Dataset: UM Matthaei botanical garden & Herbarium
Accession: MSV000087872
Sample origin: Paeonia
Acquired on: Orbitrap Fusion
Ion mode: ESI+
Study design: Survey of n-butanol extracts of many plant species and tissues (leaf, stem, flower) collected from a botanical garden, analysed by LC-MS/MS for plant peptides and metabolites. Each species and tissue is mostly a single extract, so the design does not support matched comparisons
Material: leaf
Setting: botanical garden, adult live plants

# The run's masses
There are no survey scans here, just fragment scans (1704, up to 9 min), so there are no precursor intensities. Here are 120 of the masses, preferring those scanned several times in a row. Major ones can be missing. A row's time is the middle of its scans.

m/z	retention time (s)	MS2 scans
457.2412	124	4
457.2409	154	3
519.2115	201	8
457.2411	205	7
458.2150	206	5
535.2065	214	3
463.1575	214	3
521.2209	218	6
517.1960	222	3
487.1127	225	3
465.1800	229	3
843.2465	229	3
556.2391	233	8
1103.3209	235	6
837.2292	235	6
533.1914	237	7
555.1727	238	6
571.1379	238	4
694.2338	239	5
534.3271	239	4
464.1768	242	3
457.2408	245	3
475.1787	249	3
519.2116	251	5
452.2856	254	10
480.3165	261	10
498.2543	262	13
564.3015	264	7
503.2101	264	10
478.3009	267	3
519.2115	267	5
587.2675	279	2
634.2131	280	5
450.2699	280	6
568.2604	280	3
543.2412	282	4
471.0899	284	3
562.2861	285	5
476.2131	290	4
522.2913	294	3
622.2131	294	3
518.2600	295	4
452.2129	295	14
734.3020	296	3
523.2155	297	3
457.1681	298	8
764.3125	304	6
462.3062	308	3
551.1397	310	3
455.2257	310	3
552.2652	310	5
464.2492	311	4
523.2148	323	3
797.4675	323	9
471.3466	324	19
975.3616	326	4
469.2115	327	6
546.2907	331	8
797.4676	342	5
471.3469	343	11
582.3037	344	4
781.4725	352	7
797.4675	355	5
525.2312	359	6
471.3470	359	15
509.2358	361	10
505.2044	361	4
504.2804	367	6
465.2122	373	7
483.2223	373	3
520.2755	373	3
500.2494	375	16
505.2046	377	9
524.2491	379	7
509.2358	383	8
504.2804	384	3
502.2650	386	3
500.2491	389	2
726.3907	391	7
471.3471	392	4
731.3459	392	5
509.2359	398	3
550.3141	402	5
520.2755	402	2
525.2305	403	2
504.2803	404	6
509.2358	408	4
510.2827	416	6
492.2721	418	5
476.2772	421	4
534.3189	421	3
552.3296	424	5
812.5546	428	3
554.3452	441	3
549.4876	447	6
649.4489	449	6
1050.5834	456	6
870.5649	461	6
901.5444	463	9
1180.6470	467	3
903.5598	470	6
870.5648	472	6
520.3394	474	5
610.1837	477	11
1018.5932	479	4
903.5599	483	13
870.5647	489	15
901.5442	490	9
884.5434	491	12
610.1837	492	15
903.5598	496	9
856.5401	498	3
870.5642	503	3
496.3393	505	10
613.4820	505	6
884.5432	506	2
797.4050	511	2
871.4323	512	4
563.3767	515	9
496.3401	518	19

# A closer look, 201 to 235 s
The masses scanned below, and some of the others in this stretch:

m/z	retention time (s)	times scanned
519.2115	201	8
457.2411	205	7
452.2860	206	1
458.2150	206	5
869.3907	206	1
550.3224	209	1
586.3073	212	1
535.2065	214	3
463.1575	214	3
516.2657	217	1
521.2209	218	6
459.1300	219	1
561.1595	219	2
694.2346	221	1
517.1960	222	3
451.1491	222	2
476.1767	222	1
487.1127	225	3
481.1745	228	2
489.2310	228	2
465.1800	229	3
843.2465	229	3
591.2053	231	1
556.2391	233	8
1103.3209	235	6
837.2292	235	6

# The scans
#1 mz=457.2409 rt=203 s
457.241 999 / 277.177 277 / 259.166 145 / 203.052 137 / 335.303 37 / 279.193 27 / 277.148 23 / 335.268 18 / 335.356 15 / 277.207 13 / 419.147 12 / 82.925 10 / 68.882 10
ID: Fragments: 279.193 C15H28NaO3+, 277.177 C15H26NaO3+, 259.166 C15H24NaO2+, 203.052 C6H12NaO6+. C21H38NaO9+; most likely C21H38O9 as [M+Na]+. No structure assigned.

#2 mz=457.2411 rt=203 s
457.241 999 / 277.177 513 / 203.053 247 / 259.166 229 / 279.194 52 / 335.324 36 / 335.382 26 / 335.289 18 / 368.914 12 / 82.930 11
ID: Peaks explained: 277.177 C15H26NaO3+, 203.053 C6H12NaO6+. C21H38NaO9+; most likely C21H38O9 as [M+Na]+. No structure assigned.

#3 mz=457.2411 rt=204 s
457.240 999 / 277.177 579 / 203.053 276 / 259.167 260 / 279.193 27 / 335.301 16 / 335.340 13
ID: Assigned product ions: 279.193 C15H28NaO3+, 277.177 C15H26NaO3+, 259.167 C15H24NaO2+, 203.053 C6H12NaO6+. C21H38NaO9+; most likely C21H38O9 as [M+Na]+. No structure assigned.

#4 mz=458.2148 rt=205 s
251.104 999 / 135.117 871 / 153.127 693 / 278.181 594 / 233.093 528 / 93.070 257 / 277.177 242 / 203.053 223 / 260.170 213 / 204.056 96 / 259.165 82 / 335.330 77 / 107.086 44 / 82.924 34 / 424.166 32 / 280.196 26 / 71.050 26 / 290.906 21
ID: Ion formula probably C23H33NNaO7+. This ion alone may not settle the call.

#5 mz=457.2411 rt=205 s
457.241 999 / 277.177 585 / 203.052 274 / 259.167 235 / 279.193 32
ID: Peaks explained: 279.193 C15H28NaO3+, 277.177 C15H26NaO3+, 259.167 C15H24NaO2+, 203.052 C6H12NaO6+. C21H38NaO9+; most likely C21H38O9 as [M+Na]+. No structure assigned.

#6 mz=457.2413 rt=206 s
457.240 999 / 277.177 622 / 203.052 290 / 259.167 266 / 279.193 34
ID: C21H38NaO9+; most likely C21H38O9 as [M+Na]+. No structure assigned.

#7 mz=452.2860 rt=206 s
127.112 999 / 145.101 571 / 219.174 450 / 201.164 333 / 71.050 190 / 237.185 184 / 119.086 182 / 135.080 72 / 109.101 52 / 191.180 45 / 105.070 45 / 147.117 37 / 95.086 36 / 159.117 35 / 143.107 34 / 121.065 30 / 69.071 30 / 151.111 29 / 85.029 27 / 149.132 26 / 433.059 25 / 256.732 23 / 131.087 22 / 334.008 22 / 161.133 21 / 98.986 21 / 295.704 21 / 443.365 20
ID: Appears at about the same time as scan 1, and together they fit one molecule, C21H38O9, as [M+Na]+ there and [M+NH4]+ here. So this ion is probably C21H42NO9+.

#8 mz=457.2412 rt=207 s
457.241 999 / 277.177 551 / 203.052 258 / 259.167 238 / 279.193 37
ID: Peaks explained: 277.177 C15H26NaO3+, 259.167 C15H24NaO2+, 203.052 C6H12NaO6+. C21H38NaO9+; most likely C21H38O9 as [M+Na]+. No structure assigned.

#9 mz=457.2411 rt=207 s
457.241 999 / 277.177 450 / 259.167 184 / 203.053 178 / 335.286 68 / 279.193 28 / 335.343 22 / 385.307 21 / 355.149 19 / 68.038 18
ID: Fragment formulas: 279.193 C15H28NaO3+, 277.177 C15H26NaO3+, 259.167 C15H24NaO2+, 203.053 C6H12NaO6+. C21H38NaO9+; most likely C21H38O9 as [M+Na]+. No structure assigned.

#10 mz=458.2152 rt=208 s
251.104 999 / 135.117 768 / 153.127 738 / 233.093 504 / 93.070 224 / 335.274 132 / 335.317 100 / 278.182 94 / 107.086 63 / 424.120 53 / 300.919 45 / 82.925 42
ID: Composition C23H33NNaO7+; not identified further. This ion alone may not settle the call.

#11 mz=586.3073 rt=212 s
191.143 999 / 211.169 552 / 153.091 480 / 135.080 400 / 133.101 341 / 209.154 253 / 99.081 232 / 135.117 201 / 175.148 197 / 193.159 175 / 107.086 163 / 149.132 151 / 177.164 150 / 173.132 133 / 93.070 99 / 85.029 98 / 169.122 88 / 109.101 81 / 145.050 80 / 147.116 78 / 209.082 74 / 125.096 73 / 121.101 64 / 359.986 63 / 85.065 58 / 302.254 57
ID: Assigned ions: 211.169 C13H23O2+, 191.143 C13H19O+, 153.091 C9H13O2+, 135.080 C9H11O+. C25H48NO14+; most likely C25H44O14 as [M+NH4]+. No structure assigned.

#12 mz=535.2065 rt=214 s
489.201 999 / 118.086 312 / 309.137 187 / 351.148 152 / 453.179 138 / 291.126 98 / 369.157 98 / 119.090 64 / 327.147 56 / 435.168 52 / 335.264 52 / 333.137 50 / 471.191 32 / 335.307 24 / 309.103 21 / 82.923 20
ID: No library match. No confident formula. Mass differences fit CH2O2 to 489.201. By mass alone: 118.086 C5H12NO2+.

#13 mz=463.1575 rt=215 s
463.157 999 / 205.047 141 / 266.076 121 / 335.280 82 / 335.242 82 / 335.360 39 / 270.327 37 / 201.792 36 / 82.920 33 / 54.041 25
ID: Composition C21H28NaO10+; not identified further. A better scan would help confirm this.

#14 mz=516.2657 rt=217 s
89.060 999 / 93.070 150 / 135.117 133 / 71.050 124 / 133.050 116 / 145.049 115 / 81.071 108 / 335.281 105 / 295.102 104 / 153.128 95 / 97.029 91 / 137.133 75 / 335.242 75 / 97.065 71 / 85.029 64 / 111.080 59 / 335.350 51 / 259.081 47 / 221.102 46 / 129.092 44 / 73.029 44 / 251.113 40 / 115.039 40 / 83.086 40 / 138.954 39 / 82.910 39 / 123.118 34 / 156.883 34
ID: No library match. No confident formula. By mass alone: 145.049 C6H9O4+, 135.117 C10H15+, 133.050 C5H9O4+, 93.070 C7H9+, 89.060 C4H9O2+.

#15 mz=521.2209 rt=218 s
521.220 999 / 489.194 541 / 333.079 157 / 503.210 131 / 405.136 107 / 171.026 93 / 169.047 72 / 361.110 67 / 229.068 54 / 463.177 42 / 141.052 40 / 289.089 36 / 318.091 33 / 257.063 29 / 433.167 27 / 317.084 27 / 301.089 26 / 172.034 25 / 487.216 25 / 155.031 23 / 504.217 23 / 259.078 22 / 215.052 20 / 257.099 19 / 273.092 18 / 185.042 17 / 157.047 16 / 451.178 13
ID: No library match. Tentative formulas, best first: C21H38NaO13+ 0.15.

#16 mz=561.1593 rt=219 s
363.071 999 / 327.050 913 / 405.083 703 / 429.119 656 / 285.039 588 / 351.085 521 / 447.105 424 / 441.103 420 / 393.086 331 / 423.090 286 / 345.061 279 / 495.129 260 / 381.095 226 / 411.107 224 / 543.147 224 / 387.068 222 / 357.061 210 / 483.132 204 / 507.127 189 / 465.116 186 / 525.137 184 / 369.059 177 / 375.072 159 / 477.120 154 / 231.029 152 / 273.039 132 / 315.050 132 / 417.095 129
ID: Peaks explained: 441.103 C19H21O12+, 429.119 C22H21O9+, 363.071 C17H15O9+, 345.061 C17H13O8+, 327.050 C17H11O7+, 285.039 C15H9O6+. C27H29O13+; most likely C27H28O13 as [M+H]+. No structure assigned.

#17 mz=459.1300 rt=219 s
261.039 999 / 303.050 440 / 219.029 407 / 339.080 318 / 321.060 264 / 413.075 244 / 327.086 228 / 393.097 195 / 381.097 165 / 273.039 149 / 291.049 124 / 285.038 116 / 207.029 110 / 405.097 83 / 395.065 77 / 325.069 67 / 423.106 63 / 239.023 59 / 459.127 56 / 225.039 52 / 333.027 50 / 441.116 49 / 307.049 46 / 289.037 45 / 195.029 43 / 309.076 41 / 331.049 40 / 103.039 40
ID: Assigned ions: 393.097 C22H17O7+, 381.097 C21H17O7+, 327.086 C18H15O6+, 303.050 C15H11O7+, 261.039 C13H9O6+, 219.029 C11H7O5+. Composition C23H23O10+; not identified further.

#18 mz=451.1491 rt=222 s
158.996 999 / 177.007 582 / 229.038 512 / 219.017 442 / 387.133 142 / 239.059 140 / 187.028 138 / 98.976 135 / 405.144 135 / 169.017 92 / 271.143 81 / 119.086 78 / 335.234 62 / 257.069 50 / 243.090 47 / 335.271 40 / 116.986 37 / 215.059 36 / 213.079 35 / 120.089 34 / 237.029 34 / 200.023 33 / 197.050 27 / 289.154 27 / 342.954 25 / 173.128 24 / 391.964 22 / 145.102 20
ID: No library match. No confident formula. Mass differences fit CH2O2 to 405.144, CH2O2 + H2O to 387.133. By mass alone: 119.086 C9H11+.

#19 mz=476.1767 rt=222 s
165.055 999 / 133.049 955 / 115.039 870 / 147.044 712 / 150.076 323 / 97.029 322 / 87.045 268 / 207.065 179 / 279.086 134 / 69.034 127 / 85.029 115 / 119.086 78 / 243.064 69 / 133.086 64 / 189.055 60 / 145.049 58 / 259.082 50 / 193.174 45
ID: Peaks explained: 165.055 C9H9O3+, 147.044 C9H7O2+, 133.049 C5H9O4+, 115.039 C5H7O3+. Composition C20H30NO12+; not identified further.

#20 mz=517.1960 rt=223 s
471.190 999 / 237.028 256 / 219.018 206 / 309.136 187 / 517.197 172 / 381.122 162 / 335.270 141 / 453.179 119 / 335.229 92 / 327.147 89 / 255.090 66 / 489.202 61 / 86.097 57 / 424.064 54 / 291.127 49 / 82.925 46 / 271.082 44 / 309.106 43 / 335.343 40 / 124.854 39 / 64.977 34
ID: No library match. Tentative formulas, best first: C21H33N4O9S+ 0.21. By mass alone: 86.097 C5H12N+.

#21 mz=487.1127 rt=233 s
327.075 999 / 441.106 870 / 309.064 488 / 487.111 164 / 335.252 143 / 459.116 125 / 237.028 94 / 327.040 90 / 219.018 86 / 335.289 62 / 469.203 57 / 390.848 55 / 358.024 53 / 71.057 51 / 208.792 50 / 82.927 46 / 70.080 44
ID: Reads as metal adduct ion.

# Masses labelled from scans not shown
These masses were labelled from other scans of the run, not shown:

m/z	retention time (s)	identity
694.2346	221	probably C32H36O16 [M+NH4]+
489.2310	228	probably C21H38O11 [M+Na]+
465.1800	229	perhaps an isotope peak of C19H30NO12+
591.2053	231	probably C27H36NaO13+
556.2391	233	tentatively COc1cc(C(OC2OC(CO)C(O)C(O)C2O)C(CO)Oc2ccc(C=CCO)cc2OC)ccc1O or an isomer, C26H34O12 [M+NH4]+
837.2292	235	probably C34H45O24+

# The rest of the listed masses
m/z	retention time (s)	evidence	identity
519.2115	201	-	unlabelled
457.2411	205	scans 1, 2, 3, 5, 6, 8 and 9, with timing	probably [M+Na]+ of the molecule that gives 452.2860 (C21H38O9)
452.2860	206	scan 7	probably C21H38O9 [M+NH4]+
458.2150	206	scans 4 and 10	tentatively C23H33NNaO7+
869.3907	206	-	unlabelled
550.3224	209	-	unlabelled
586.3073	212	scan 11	probably C25H44O14 [M+NH4]+
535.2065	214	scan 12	unlabelled
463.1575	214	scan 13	probably C21H28NaO10+
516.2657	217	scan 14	unlabelled
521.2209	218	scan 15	unlabelled
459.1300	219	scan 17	C23H23O10+
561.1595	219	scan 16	probably C27H28O13 [M+H]+
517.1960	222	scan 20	unlabelled
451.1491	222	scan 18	unlabelled
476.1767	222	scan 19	C20H30NO12+
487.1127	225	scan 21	probably a metal adduct ion
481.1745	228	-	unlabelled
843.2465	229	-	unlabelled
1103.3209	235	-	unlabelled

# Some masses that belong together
- At 206 s, 2 masses probably come from one molecule, C21H38O9: 452.2860 [M+NH4]+ and 457.2411 [M+Na]+.